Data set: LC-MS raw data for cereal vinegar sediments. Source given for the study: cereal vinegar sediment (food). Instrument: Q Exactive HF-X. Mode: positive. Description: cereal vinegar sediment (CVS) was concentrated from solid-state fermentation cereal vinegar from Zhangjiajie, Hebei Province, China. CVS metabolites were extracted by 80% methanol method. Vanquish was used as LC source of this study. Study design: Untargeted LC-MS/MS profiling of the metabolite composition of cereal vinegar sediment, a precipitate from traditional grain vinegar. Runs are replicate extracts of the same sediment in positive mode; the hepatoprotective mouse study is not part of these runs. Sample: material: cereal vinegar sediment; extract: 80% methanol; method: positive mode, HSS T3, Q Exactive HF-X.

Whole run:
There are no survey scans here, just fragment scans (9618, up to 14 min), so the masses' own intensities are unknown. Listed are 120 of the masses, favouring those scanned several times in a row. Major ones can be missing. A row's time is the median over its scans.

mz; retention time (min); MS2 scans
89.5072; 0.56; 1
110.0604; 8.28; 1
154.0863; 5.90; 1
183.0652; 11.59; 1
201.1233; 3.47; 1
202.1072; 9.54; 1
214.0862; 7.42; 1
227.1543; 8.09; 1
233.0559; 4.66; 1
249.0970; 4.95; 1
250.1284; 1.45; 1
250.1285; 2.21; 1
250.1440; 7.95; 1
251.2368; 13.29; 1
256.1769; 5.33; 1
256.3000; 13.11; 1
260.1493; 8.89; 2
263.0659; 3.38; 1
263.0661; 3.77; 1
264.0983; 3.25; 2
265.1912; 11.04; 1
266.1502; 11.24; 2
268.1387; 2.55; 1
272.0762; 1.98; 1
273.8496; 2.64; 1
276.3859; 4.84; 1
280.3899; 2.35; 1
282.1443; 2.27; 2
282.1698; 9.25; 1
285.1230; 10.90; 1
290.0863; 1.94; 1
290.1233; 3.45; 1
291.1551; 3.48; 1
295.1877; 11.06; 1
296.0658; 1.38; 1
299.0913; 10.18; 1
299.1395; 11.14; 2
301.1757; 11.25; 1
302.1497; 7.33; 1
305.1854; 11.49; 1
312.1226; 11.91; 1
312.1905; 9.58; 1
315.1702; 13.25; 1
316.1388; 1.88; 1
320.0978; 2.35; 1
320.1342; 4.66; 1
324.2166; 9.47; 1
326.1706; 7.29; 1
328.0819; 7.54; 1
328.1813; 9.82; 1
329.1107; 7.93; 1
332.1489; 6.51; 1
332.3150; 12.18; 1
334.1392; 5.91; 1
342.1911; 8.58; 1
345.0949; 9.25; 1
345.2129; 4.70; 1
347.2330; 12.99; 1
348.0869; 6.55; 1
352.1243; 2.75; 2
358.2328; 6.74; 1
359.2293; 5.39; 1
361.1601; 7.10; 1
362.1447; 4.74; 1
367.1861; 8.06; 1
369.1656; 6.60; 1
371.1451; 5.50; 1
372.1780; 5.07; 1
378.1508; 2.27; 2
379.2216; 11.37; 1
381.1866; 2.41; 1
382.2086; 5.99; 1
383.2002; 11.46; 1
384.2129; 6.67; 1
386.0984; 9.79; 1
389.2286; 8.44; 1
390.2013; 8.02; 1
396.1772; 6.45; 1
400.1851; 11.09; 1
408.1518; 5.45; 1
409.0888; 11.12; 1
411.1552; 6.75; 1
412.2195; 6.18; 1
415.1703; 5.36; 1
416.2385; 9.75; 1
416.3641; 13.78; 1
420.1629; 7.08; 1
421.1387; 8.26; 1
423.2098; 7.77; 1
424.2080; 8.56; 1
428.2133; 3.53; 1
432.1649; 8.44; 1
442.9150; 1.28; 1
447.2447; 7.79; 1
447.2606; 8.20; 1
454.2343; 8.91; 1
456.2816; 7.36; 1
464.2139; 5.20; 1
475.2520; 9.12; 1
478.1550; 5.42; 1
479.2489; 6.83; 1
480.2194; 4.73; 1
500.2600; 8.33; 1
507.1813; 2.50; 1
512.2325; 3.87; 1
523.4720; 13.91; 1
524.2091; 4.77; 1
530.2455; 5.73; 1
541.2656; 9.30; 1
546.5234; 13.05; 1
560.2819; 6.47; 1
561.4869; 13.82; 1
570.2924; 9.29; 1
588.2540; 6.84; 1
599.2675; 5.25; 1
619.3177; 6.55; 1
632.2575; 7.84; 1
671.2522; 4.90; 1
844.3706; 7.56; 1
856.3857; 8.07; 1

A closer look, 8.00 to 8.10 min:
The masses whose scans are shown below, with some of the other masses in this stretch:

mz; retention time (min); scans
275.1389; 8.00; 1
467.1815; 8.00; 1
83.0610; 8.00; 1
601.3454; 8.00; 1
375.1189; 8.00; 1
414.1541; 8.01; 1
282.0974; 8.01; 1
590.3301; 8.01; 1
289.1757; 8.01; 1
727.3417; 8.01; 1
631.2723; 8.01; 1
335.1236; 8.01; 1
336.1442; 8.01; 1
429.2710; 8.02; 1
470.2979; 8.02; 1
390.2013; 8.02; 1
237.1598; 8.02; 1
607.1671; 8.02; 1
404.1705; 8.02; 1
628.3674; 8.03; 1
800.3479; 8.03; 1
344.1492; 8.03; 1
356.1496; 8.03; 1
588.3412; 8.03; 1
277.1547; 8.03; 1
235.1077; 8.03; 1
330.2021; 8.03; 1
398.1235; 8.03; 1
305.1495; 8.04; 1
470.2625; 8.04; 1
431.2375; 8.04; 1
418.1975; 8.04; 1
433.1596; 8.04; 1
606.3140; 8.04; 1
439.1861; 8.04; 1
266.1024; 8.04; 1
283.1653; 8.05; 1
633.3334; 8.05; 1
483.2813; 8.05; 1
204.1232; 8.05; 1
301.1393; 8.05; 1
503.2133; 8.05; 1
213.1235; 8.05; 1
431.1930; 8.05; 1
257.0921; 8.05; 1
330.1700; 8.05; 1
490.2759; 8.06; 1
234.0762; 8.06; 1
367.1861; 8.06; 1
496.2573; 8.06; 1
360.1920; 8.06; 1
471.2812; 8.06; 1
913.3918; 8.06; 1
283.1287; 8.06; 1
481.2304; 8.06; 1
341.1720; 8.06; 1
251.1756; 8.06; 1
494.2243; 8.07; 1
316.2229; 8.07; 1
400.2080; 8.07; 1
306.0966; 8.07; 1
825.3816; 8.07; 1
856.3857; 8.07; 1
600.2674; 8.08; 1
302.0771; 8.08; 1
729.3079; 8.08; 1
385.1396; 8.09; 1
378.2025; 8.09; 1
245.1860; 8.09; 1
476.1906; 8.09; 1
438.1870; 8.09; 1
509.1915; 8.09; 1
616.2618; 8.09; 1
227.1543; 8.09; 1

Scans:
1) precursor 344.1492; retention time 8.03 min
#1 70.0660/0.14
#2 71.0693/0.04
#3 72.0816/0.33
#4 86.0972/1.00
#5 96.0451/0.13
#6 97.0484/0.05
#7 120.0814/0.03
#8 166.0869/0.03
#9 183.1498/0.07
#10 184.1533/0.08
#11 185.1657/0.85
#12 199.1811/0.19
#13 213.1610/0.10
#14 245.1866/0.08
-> Composition C19H22NO5+; not identified further. A better scan would help confirm this.
Ranked candidates for C19H21NO5 [M+H]+: Citridone B, CC(O)C1(C)OC(O)C2(C)c3c(ncc(-c4ccccc4)c3O)OC12: 7%; CC1=CC2(C)C(O)=C(C)C(=O)N2C2=CC(=O)C=C3C(O)C(C)C1C32O: 4%; other: 89%
Assigned peaks: 70.0660: C4H8N+; 72.0816: C4H10N+; 86.0972: C5H12N+; 96.0451: C5H6NO+

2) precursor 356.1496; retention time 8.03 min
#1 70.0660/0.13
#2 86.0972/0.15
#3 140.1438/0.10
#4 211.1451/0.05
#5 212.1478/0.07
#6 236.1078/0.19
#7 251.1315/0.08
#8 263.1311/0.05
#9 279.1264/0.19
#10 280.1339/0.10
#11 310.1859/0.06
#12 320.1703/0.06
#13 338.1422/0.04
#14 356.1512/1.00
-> Formula C20H21NO5 ([M+H]+), rings plus double bonds: 11. No structure assigned.
Assigned peaks: 70.0660: C4H8N+; 86.0972: C5H12N+; 236.1078: C16H14NO+; 251.1315: C17H17NO+•; 263.1311: C18H17NO+•; 279.1264: C18H17NO2+•; 280.1339: C18H18NO2+ (C2H4O3 lost); 356.1512: C20H22NO5+ (precursor)

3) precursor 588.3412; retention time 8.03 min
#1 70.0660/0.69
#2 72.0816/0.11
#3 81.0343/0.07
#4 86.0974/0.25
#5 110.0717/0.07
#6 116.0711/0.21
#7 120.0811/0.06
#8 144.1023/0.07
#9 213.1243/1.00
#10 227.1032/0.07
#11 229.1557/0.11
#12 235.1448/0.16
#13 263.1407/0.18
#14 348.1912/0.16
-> Likely formula C30H45N5O7 ([M+H]+, ion C30H46N5O7+). Likely class: Polypeptides.
Ranked candidates for C30H45N5O7 [M+H]+: CCC(C)C(NC(=O)C(NC(=O)C(N)Cc1ccc(O)cc1)C(C)C)C(=O)N1CCCC1C(=O)N1CCCC1C(=O)O (in silico): 14%; CC(C)CC(NC(=O)C(NC(=O)C(N)Cc1ccc(O)cc1)C(C)C)C(=O)N1CCCC1C(=O)N1CCCC1C(=O)O (in silico): 7%; other: 79%
Assigned peaks: 70.0660: C4H8N+; 72.0816: C4H10N+; 81.0343: C5H5O+; 86.0974: C5H12N+; 110.0717: C5H8N3+; 116.0711: C5H10NO2+; 120.0811: C8H10N+; 144.1023: C7H14NO2+; 213.1243: C10H17N2O3+; 227.1032: C10H15N2O4+; 229.1557: C11H21N2O3+; 235.1448: C13H19N2O2+; 263.1407: C14H19N2O3+

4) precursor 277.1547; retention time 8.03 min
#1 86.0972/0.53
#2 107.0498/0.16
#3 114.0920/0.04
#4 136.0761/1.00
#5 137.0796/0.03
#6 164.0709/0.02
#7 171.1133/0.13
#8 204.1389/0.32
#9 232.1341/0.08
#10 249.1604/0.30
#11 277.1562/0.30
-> Neutral formula C15H20N2O3 ([M+H]+); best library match Cyclo(Tyr-Leu), SMILES N1C(=O)C(Cc2ccc(O)cc2)NC(=O)C1CC(C)C. Isomers are not excluded. Compound class: Organic acids and derivatives > Carboxylic acids and derivatives.
Assigned peaks: 86.0972: C5H12N+; 107.0498: C7H7O+; 136.0761: C8H10NO+; 171.1133: C8H15N2O2+; 232.1341: C14H18NO2+ (CH3NO lost); 249.1604: C14H21N2O2+ (CO lost); 277.1562: C15H21N2O3+ (precursor)

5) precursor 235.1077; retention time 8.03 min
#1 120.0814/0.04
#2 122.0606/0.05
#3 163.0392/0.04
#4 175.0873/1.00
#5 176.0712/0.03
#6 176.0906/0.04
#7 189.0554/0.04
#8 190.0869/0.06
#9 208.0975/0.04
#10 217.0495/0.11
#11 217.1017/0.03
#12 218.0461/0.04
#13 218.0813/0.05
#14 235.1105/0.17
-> Likely formula C12H14N2O3 ([M+H]+, ion C12H15N2O3+).
Assigned peaks: 120.0814: C8H10N+; 122.0606: C7H8NO+; 163.0392: C9H7O3+ (C3H8N2 lost); 175.0873: C10H11N2O+ (C2H4O2 lost); 189.0554: C11H9O3+ (CH6N2 lost); 190.0869: C11H12NO2+ (CH3NO lost); 218.0813: C12H12NO3+ (NH3 lost); 235.1105: C12H15N2O3+ (precursor)

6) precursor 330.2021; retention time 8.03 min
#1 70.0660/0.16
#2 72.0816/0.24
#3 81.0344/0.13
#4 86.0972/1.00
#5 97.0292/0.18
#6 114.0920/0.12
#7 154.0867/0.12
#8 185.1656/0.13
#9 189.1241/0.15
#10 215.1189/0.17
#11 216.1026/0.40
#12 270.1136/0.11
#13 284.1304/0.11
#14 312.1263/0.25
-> Composition C15H28N3O5+; not identified further. This ion alone may not settle the call.
Assigned peaks: 70.0660: C4H8N+; 72.0816: C4H10N+; 81.0344: C5H5O+; 86.0972: C5H12N+; 97.0292: C5H5O2+; 114.0920: C6H12NO+; 154.0867: C8H12NO2+; 185.1656: C10H21N2O+; 189.1241: C8H17N2O3+; 215.1189: C13H15N2O+; 216.1026: C13H14NO2+

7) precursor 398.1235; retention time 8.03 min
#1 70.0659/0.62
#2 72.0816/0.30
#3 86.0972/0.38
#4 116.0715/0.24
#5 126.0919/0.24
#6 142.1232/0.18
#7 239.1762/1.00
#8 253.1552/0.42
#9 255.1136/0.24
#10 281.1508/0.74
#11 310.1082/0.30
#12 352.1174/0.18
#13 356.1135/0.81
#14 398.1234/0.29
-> Tentative composition C21H20NO7+.
Assigned peaks: 70.0659: C4H8N+; 72.0816: C4H10N+; 86.0972: C5H12N+; 116.0715: C5H10NO2+; 126.0919: C7H12NO+; 310.1082: C18H16NO4+ (C3H4O3 lost); 356.1135: C19H18NO6+ (C2H2O lost); 398.1234: C21H20NO7+ (precursor)

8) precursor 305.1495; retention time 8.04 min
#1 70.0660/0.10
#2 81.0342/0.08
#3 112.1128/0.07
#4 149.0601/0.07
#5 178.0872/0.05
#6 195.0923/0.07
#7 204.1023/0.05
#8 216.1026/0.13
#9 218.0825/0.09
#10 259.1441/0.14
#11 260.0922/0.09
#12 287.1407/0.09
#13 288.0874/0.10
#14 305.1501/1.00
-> Composition C16H21N2O4+; not identified further.
Assigned peaks: 70.0660: C4H8N+; 81.0342: C5H5O+; 112.1128: C7H14N+; 149.0601: C9H9O2+; 178.0872: C10H12NO2+; 195.0923: C13H11N2+; 204.1023: C12H14NO2+; 216.1026: C13H14NO2+ (C3H7NO2 lost); 218.0825: C12H12NO3+ (C4H9NO lost); 260.0922: C14H14NO4+ (C2H7N lost); 287.1407: C16H19N2O3+ (H2O lost); 305.1501: C16H21N2O4+ (precursor)

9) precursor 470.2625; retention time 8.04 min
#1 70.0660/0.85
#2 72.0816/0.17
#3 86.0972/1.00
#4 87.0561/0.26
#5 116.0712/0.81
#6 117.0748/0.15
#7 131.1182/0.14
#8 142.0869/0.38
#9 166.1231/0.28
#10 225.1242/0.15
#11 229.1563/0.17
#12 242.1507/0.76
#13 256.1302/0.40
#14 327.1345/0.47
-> By mass alone: 142.0869 C7H12NO2+, 131.1182 C6H15N2O+, 116.0712 C5H10NO2+, 87.0561 C3H7N2O+, 86.0972 C5H12N+, 72.0816 C4H10N+, 70.0660 C4H8N+. Possible markers: 86.0972 (leucine or isoleucine immonium), 70.0660 (proline immonium). No confident formula. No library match.

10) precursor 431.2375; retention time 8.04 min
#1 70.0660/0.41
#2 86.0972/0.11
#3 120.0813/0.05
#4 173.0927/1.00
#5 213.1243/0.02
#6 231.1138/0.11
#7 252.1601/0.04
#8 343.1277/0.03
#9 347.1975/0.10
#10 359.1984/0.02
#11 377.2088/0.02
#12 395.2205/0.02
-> Formula candidates: C19H32N6NaO4+ 0.54; C20H35N2O8+ 0.09. The first would be C19H32N6O4 as [M+Na]+. Under C19H32N6NaO4+: peaks explained: 252.1601 C14H22NO3+, 231.1138 C13H15N2O2+, 173.0927 C7H13N2O3+, 120.0813 C8H10N+, 86.0972 C5H12N+, 70.0660 C4H8N+. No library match.

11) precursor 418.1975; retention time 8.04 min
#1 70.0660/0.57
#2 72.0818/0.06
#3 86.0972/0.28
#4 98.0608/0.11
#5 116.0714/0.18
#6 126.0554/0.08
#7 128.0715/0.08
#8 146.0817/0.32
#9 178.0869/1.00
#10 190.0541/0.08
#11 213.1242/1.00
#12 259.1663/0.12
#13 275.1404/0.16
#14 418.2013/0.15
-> Likely formula C21H27N3O6 ([M+H]+, ion C21H28N3O6+).
Assigned peaks: 70.0660: C4H8N+; 72.0818: C4H10N+; 86.0972: C5H12N+; 98.0608: C5H8NO+; 116.0714: C5H10NO2+; 126.0554: C6H8NO2+; 128.0715: C6H10NO2+; 146.0817: C6H12NO3+; 178.0869: C10H12NO2+; 213.1242: C10H17N2O3+; 259.1663: C12H23N2O4+; 275.1404: C15H19N2O3+; 418.2013: C21H28N3O6+ (precursor)

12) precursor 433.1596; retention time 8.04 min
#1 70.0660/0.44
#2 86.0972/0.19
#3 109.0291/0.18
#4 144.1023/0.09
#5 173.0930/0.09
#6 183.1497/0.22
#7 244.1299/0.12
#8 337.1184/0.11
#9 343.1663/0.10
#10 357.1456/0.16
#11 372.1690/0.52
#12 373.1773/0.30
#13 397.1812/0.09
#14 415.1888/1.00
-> By mass alone: 173.0930 C7H13N2O3+, 144.1023 C7H14NO2+, 109.0291 C6H5O2+, 86.0972 C5H12N+, 70.0660 C4H8N+. Possible markers: 86.0972 (leucine or isoleucine immonium), 70.0660 (proline immonium). No confident formula. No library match.

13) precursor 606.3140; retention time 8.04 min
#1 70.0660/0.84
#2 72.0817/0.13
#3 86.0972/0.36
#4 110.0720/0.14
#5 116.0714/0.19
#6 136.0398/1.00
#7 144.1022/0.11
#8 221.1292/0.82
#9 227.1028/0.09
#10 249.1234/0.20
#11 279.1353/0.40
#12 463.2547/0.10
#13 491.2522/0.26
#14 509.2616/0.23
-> By mass alone: 144.1022 C7H14NO2+, 116.0714 C5H10NO2+, 110.0720 C5H8N3+, 86.0972 C5H12N+, 72.0817 C4H10N+, 70.0660 C4H8N+. Possible markers: 86.0972 (leucine or isoleucine immonium), 70.0660 (proline immonium). Formula candidates: C29H44N5O9+ 0.14. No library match.

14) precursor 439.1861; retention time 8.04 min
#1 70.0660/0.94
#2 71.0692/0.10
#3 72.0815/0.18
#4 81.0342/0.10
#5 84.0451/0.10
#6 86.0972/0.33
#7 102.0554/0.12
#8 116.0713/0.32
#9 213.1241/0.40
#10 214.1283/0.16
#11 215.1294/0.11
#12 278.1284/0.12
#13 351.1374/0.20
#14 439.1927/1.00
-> By mass alone: 116.0713 C5H10NO2+, 102.0554 C4H8NO2+, 86.0972 C5H12N+, 84.0451 C4H6NO+, 81.0342 C5H5O+, 72.0815 C4H10N+, 70.0660 C4H8N+. Possible markers: 86.0972 (leucine or isoleucine immonium), 70.0660 (proline immonium). No confident formula. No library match.

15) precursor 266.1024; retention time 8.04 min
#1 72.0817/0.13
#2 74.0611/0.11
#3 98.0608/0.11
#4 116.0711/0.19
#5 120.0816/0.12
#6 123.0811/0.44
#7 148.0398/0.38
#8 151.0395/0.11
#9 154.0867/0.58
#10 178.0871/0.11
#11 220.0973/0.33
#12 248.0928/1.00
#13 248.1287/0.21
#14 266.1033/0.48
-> Likely formula C13H15NO5 ([M+H]+, ion C13H16NO5+). Likely class: Carboxylic acids and derivatives.
Assigned peaks: 72.0817: C4H10N+; 74.0611: C3H8NO+; 98.0608: C5H8NO+; 116.0711: C5H10NO2+; 120.0816: C8H10N+; 123.0811: C8H11O+; 148.0398: C8H6NO2+; 151.0395: C8H7O3+; 154.0867: C8H12NO2+; 178.0871: C10H12NO2+ (C3H4O3 lost); 220.0973: C12H14NO3+ (CH2O2 lost); 248.0928: C13H14NO4+ (H2O lost); 266.1033: C13H16NO5+ (precursor)

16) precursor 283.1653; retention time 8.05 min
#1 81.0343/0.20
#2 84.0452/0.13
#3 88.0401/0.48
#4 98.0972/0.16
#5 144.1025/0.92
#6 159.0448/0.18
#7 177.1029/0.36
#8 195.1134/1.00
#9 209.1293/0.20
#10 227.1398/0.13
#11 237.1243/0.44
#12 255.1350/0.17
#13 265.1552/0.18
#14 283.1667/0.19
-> Tentative composition C14H23N2O4+.
Assigned peaks: 81.0343: C5H5O+; 84.0452: C4H6NO+; 88.0401: C3H6NO2+; 98.0972: C6H12N+; 144.1025: C7H14NO2+; 177.1029: C10H13N2O+; 195.1134: C10H15N2O2+ (C4H8O2 lost); 209.1293: C11H17N2O2+ (C3H6O2 lost); 227.1398: C11H19N2O3+ (C3H4O lost); 237.1243: C12H17N2O3+ (C2H6O lost); 255.1350: C12H19N2O4+ (C2H4 lost); 265.1552: C14H21N2O3+ (H2O lost); 283.1667: C14H23N2O4+ (precursor)

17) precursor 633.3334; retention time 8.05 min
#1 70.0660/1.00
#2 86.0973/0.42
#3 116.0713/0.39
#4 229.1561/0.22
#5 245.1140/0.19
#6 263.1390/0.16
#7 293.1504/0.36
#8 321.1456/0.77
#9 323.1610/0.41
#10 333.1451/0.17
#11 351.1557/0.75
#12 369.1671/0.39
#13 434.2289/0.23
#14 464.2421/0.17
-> By mass alone: 116.0713 C5H10NO2+, 86.0973 C5H12N+, 70.0660 C4H8N+. Possible markers: 86.0973 (leucine or isoleucine immonium), 70.0660 (proline immonium). No confident formula. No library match.

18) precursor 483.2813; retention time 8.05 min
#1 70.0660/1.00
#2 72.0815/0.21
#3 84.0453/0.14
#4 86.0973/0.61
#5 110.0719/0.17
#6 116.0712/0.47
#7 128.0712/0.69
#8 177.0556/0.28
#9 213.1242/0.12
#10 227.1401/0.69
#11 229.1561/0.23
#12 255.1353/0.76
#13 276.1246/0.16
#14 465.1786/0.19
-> Likely formula C23H38N4O7 ([M+H]+, ion C23H39N4O7+).
Assigned peaks: 70.0660: C4H8N+; 72.0815: C4H10N+; 84.0453: C4H6NO+; 86.0973: C5H12N+; 110.0719: C5H8N3+; 116.0712: C5H10NO2+; 128.0712: C6H10NO2+; 177.0556: C10H9O3+; 213.1242: C10H17N2O3+; 227.1401: C11H19N2O3+; 229.1561: C11H21N2O3+; 255.1353: C12H19N2O4+; 276.1246: C15H18NO4+

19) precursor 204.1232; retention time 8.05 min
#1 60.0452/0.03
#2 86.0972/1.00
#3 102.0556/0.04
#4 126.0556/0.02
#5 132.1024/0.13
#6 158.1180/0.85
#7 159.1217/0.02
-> Composition C9H18NO4+; not identified further. Likely class: Carboxylic acids and derivatives.
Assigned peaks: 86.0972: C5H12N+; 102.0556: C4H8NO2+; 132.1024: C6H14NO2+ (C3H4O2 lost); 158.1180: C8H16NO2+ (CH2O2 lost)

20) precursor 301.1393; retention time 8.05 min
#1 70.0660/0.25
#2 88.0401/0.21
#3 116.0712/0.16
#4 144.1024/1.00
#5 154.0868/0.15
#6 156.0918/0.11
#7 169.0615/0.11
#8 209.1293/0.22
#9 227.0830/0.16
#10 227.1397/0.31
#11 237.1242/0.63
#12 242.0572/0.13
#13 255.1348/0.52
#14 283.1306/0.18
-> Likely formula C13H20N2O6 ([M+H]+, ion C13H21N2O6+). Likely class: Carboxylic acids and derivatives.
Assigned peaks: 70.0660: C4H8N+; 88.0401: C3H6NO2+; 116.0712: C5H10NO2+; 144.1024: C7H14NO2+; 154.0868: C8H12NO2+; 169.0615: C7H9N2O3+; 209.1293: C11H17N2O2+ (C2H4O4 lost); 227.1397: C11H19N2O3+ (C2H2O3 lost); 237.1242: C12H17N2O3+ (CH2O2 + H2O lost); 255.1348: C12H19N2O4+ (CH2O2 lost); 283.1306: C13H19N2O5+ (H2O lost)

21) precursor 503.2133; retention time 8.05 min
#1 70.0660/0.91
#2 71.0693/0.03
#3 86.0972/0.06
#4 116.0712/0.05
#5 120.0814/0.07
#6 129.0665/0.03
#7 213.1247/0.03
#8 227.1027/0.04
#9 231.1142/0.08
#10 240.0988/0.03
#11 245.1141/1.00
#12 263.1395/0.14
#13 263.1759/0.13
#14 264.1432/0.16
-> Composition C24H31N4O8+; not identified further.
Assigned peaks: 70.0660: C4H8N+; 86.0972: C5H12N+; 116.0712: C5H10NO2+; 120.0814: C8H10N+; 231.1142: C13H15N2O2+; 245.1141: C10H17N2O5+; 263.1395: C14H19N2O3+; 263.1759: C15H23N2O2+

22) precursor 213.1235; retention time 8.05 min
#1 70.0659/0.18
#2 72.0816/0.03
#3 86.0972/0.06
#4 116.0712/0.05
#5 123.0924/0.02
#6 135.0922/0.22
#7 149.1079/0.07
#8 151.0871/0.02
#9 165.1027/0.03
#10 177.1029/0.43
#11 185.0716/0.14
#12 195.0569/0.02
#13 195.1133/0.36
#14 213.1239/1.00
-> Composition C10H17N2O3+; not identified further. Likely class: Diazines.
Assigned peaks: 70.0659: C4H8N+; 72.0816: C4H10N+; 86.0972: C5H12N+; 116.0712: C5H10NO2+ (C5H7NO lost); 135.0922: C8H11N2+ (C2H6O3 lost); 149.1079: C9H13N2+ (CH2O2 + H2O lost); 151.0871: C8H11N2O+ (C2H6O2 lost); 165.1027: C9H13N2O+ (CH4O2 lost); 177.1029: C10H13N2O+ (2 H2O lost); 195.1133: C10H15N2O2+ (H2O lost); 213.1239: C10H17N2O3+ (precursor)

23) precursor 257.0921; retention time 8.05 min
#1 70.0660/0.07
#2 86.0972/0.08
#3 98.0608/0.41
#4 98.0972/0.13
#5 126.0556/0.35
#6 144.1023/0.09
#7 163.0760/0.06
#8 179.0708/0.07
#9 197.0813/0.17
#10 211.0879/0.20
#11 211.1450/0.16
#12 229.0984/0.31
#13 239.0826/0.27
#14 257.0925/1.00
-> Composition C14H13N2O3+; not identified further.
Assigned peaks: 70.0660: C4H8N+; 98.0608: C5H8NO+; 126.0556: C6H8NO2+; 163.0760: C10H11O2+ (C4H2N2O lost); 179.0708: C10H11O3+ (C4H2N2 lost); 211.0879: C13H11N2O+ (CH2O2 lost); 229.0984: C13H13N2O2+ (CO lost); 239.0826: C14H11N2O2+ (H2O lost); 257.0925: C14H13N2O3+ (precursor)

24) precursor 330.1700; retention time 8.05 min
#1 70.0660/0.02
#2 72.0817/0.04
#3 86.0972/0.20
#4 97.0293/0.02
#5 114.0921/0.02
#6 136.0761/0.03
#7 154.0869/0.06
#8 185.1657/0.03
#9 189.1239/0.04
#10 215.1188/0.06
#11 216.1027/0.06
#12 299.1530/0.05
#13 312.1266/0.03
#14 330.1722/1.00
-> Formula candidates: C19H24NO4+ 0.75. Under C19H24NO4+: assigned ions: 216.1027 C13H14NO2+, 154.0869 C8H12NO2+, 136.0761 C8H10NO+, 114.0921 C6H12NO+, 97.0293 C5H5O2+, 86.0972 C5H12N+, 72.0817 C4H10N+, 70.0660 C4H8N+. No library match.

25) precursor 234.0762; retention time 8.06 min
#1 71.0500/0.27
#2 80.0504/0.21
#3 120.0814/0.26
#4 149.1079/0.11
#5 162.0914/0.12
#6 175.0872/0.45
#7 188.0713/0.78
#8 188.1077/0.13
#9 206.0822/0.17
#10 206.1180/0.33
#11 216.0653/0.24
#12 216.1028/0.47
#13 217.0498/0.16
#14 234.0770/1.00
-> Composition C12H12NO4+; not identified further.
Assigned peaks: 71.0500: C4H7O+; 80.0504: C5H6N+; 120.0814: C8H10N+; 162.0914: C10H12NO+ (C2O3 lost); 188.0713: C11H10NO2+ (CH2O2 lost); 206.0822: C11H12NO3+ (CO lost); 217.0498: C12H9O4+ (NH3 lost); 234.0770: C12H12NO4+ (precursor)

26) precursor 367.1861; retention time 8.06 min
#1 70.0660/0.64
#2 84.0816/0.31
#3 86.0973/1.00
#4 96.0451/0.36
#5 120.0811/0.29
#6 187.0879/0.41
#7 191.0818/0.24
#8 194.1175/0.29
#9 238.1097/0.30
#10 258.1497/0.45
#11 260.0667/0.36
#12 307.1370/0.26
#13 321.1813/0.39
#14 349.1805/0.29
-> Likely formula C18H26N2O6 ([M+H]+, ion C18H27N2O6+).
Assigned peaks: 70.0660: C4H8N+; 84.0816: C5H10N+; 86.0973: C5H12N+; 96.0451: C5H6NO+; 120.0811: C8H10N+; 187.0879: C11H11N2O+; 191.0818: C10H11N2O2+; 258.1497: C16H20NO2+; 321.1813: C17H25N2O4+ (CH2O2 lost)

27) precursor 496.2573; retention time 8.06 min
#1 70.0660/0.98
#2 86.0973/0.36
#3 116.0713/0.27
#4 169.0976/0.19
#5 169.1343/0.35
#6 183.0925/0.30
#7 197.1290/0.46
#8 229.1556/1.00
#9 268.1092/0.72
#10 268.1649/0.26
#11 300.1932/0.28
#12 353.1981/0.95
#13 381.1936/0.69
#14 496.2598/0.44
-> By mass alone: 169.1343 C9H17N2O+, 169.0976 C8H13N2O2+, 116.0713 C5H10NO2+, 86.0973 C5H12N+, 70.0660 C4H8N+. Possible markers: 86.0973 (leucine or isoleucine immonium), 70.0660 (proline immonium). No confident formula. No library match.

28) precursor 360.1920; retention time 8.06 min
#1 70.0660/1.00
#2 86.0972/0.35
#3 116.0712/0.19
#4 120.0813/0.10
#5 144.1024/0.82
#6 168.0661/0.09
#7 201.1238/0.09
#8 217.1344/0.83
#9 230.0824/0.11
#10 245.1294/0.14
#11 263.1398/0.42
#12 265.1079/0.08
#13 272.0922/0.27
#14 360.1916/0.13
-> Composition C19H26N3O4+; not identified further. Likely class: Polypeptides.
Assigned peaks: 70.0660: C4H8N+; 86.0972: C5H12N+; 116.0712: C5H10NO2+; 120.0813: C8H10N+; 144.1024: C7H14NO2+; 168.0661: C8H10NO3+; 201.1238: C9H17N2O3+; 217.1344: C13H17N2O+; 230.0824: C13H12NO3+; 245.1294: C14H17N2O2+; 263.1398: C14H19N2O3+ (C5H7NO lost); 272.0922: C15H14NO4+ (C4H12N2 lost); 360.1916: C19H26N3O4+ (precursor)

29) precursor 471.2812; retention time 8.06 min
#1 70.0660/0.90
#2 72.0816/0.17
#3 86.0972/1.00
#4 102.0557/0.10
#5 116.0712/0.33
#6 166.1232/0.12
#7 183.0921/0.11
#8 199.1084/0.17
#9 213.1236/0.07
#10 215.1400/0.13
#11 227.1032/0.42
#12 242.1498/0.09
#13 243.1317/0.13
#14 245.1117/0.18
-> Likely formula C22H38N4O7 ([M+H]+, ion C22H39N4O7+).
Assigned peaks: 70.0660: C4H8N+; 72.0816: C4H10N+; 86.0972: C5H12N+; 102.0557: C4H8NO2+; 116.0712: C5H10NO2+; 166.1232: C10H16NO+; 183.0921: C12H11N2+; 199.1084: C9H15N2O3+; 213.1236: C10H17N2O3+; 215.1400: C10H19N2O3+; 227.1032: C10H15N2O4+; 243.1317: C6H19N4O6+

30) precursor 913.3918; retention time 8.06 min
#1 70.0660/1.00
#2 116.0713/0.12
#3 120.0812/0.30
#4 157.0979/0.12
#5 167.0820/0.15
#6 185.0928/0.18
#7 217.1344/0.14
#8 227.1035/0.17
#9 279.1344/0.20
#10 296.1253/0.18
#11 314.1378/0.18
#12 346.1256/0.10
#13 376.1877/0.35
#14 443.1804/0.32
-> By mass alone: 167.0820 C8H11N2O2+, 157.0979 C7H13N2O2+, 120.0812 C8H10N+, 116.0713 C5H10NO2+, 70.0660 C4H8N+. Possible markers: 120.0812 (phenylalanine immonium), 70.0660 (proline immonium). No confident formula. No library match.

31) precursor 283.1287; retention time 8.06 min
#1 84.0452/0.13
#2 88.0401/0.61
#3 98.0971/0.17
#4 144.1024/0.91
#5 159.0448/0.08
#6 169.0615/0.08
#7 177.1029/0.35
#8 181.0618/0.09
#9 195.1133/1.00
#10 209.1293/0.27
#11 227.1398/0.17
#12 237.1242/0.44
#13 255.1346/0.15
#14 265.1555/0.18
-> Composition C13H19N2O5+; not identified further.
Assigned peaks: 84.0452: C4H6NO+; 88.0401: C3H6NO2+; 98.0971: C6H12N+; 144.1024: C7H14NO2+; 159.0448: C10H7O2+; 169.0615: C7H9N2O3+; 177.1029: C10H13N2O+; 181.0618: C8H9N2O3+; 195.1133: C10H15N2O2+ (C3H4O3 lost); 209.1293: C11H17N2O2+ (C2H2O3 lost); 227.1398: C11H19N2O3+ (C2O2 lost); 237.1242: C12H17N2O3+ (CH2O2 lost); 255.1346: C12H19N2O4+ (CO lost)

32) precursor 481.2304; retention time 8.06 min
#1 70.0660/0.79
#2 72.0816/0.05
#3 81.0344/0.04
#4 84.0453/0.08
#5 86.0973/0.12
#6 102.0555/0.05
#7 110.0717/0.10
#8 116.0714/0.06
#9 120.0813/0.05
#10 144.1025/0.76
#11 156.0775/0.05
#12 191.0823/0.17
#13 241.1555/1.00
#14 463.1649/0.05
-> By mass alone: 144.1025 C7H14NO2+, 116.0714 C5H10NO2+, 110.0717 C5H8N3+, 86.0973 C5H12N+, 84.0453 C4H6NO+, 70.0660 C4H8N+. Possible markers: 70.0660 (proline immonium). No confident formula. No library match.

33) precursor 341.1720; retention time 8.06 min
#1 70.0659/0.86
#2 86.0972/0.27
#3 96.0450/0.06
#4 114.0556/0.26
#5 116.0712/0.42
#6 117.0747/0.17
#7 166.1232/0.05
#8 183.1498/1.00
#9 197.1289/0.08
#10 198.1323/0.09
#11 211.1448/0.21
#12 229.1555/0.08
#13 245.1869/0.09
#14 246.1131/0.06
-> Likely formula C16H24N2O6 ([M+H]+, ion C16H25N2O6+).
Assigned peaks: 70.0659: C4H8N+; 86.0972: C5H12N+; 96.0450: C5H6NO+; 114.0556: C5H8NO2+; 116.0712: C5H10NO2+; 166.1232: C10H16NO+; 183.1498: C10H19N2O+; 197.1289: C10H17N2O2+; 211.1448: C11H19N2O2+; 229.1555: C11H21N2O3+; 246.1131: C14H16NO3+

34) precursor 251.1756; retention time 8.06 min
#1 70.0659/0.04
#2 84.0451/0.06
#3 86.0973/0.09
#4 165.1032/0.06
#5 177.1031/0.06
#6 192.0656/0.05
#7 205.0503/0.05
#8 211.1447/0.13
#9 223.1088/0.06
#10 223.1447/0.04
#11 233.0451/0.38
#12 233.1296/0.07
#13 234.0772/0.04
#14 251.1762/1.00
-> Tentative composition C14H23N2O2+. A better scan would help confirm this.

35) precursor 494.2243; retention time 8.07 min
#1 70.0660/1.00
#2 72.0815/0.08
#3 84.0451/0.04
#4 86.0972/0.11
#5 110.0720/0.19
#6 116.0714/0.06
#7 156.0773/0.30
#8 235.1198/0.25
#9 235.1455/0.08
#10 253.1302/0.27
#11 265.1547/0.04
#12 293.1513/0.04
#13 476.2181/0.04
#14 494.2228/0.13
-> Tentative composition C22H32N5O8+.
Assigned peaks: 70.0660: C4H8N+; 72.0815: C4H10N+; 84.0451: C4H6NO+; 86.0972: C5H12N+; 110.0720: C5H8N3+; 116.0714: C5H10NO2+; 156.0773: C6H10N3O2+; 235.1198: C11H15N4O2+; 235.1455: C13H19N2O2+; 494.2228: C22H32N5O8+ (precursor)

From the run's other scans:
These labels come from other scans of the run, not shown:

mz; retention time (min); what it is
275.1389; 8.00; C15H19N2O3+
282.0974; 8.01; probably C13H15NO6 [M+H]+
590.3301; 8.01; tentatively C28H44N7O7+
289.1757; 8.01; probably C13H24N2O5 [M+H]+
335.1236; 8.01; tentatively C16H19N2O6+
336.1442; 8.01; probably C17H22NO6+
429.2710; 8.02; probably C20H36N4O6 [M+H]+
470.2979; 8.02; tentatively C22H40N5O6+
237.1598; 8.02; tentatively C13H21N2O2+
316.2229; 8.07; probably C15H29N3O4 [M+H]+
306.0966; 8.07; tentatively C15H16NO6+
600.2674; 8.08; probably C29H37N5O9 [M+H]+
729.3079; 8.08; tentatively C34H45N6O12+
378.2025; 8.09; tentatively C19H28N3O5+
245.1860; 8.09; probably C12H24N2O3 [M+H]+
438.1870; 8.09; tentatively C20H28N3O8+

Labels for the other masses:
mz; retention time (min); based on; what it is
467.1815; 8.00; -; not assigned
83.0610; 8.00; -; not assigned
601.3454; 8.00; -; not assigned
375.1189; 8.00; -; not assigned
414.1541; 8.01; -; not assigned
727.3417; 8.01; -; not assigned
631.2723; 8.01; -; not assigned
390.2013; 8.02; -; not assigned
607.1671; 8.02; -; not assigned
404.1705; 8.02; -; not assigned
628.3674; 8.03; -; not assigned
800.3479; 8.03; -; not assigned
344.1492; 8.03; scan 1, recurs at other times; probably C19H22NO5+ (perhaps background, or a peak's tail)
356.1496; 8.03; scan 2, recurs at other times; probably C20H21NO5 [M+H]+ (perhaps background, or a peak's tail)
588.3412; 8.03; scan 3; probably C30H45N5O7 [M+H]+
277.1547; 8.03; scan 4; putatively Cyclo(Tyr-Leu) or an isomer, C15H20N2O3 [M+H]+
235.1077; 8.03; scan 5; probably C12H14N2O3 [M+H]+
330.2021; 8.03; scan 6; probably C15H28N3O5+
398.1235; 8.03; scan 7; tentatively C21H20NO7+
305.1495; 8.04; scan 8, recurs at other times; C16H21N2O4+ (perhaps background, or a peak's tail)
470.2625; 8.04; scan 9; not assigned
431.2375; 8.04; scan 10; not assigned
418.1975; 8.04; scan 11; probably C21H27N3O6 [M+H]+
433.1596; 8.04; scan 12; not assigned
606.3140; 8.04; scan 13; not assigned
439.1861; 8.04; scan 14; not assigned
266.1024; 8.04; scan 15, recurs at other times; probably C13H15NO5 [M+H]+ (perhaps background, or a peak's tail)
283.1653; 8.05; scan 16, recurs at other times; tentatively C14H23N2O4+ (perhaps background, or a peak's tail)
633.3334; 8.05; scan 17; not assigned
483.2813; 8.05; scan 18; probably C23H38N4O7 [M+H]+
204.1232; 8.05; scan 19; C9H18NO4+
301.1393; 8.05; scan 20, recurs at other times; probably C13H20N2O6 [M+H]+ (perhaps background, or a peak's tail)
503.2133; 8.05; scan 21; C24H31N4O8+
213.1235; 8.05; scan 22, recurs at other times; C10H17N2O3+ (perhaps background, or a peak's tail)
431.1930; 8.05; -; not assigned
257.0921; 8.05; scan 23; C14H13N2O3+
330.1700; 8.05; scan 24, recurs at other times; not assigned (perhaps background, or a peak's tail)
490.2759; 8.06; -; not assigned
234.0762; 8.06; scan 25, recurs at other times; C12H12NO4+ (perhaps background, or a peak's tail)
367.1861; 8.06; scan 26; probably C18H26N2O6 [M+H]+
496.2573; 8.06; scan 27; not assigned
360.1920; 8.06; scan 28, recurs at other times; C19H26N3O4+ (perhaps background, or a peak's tail)
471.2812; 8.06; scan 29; probably C22H38N4O7 [M+H]+
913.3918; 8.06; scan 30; not assigned
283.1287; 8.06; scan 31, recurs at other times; C13H19N2O5+ (perhaps background, or a peak's tail)
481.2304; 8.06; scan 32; not assigned
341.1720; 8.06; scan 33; probably C16H24N2O6 [M+H]+
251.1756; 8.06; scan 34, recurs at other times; tentatively C14H23N2O2+ (perhaps background, or a peak's tail)
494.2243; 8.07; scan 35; tentatively C22H32N5O8+
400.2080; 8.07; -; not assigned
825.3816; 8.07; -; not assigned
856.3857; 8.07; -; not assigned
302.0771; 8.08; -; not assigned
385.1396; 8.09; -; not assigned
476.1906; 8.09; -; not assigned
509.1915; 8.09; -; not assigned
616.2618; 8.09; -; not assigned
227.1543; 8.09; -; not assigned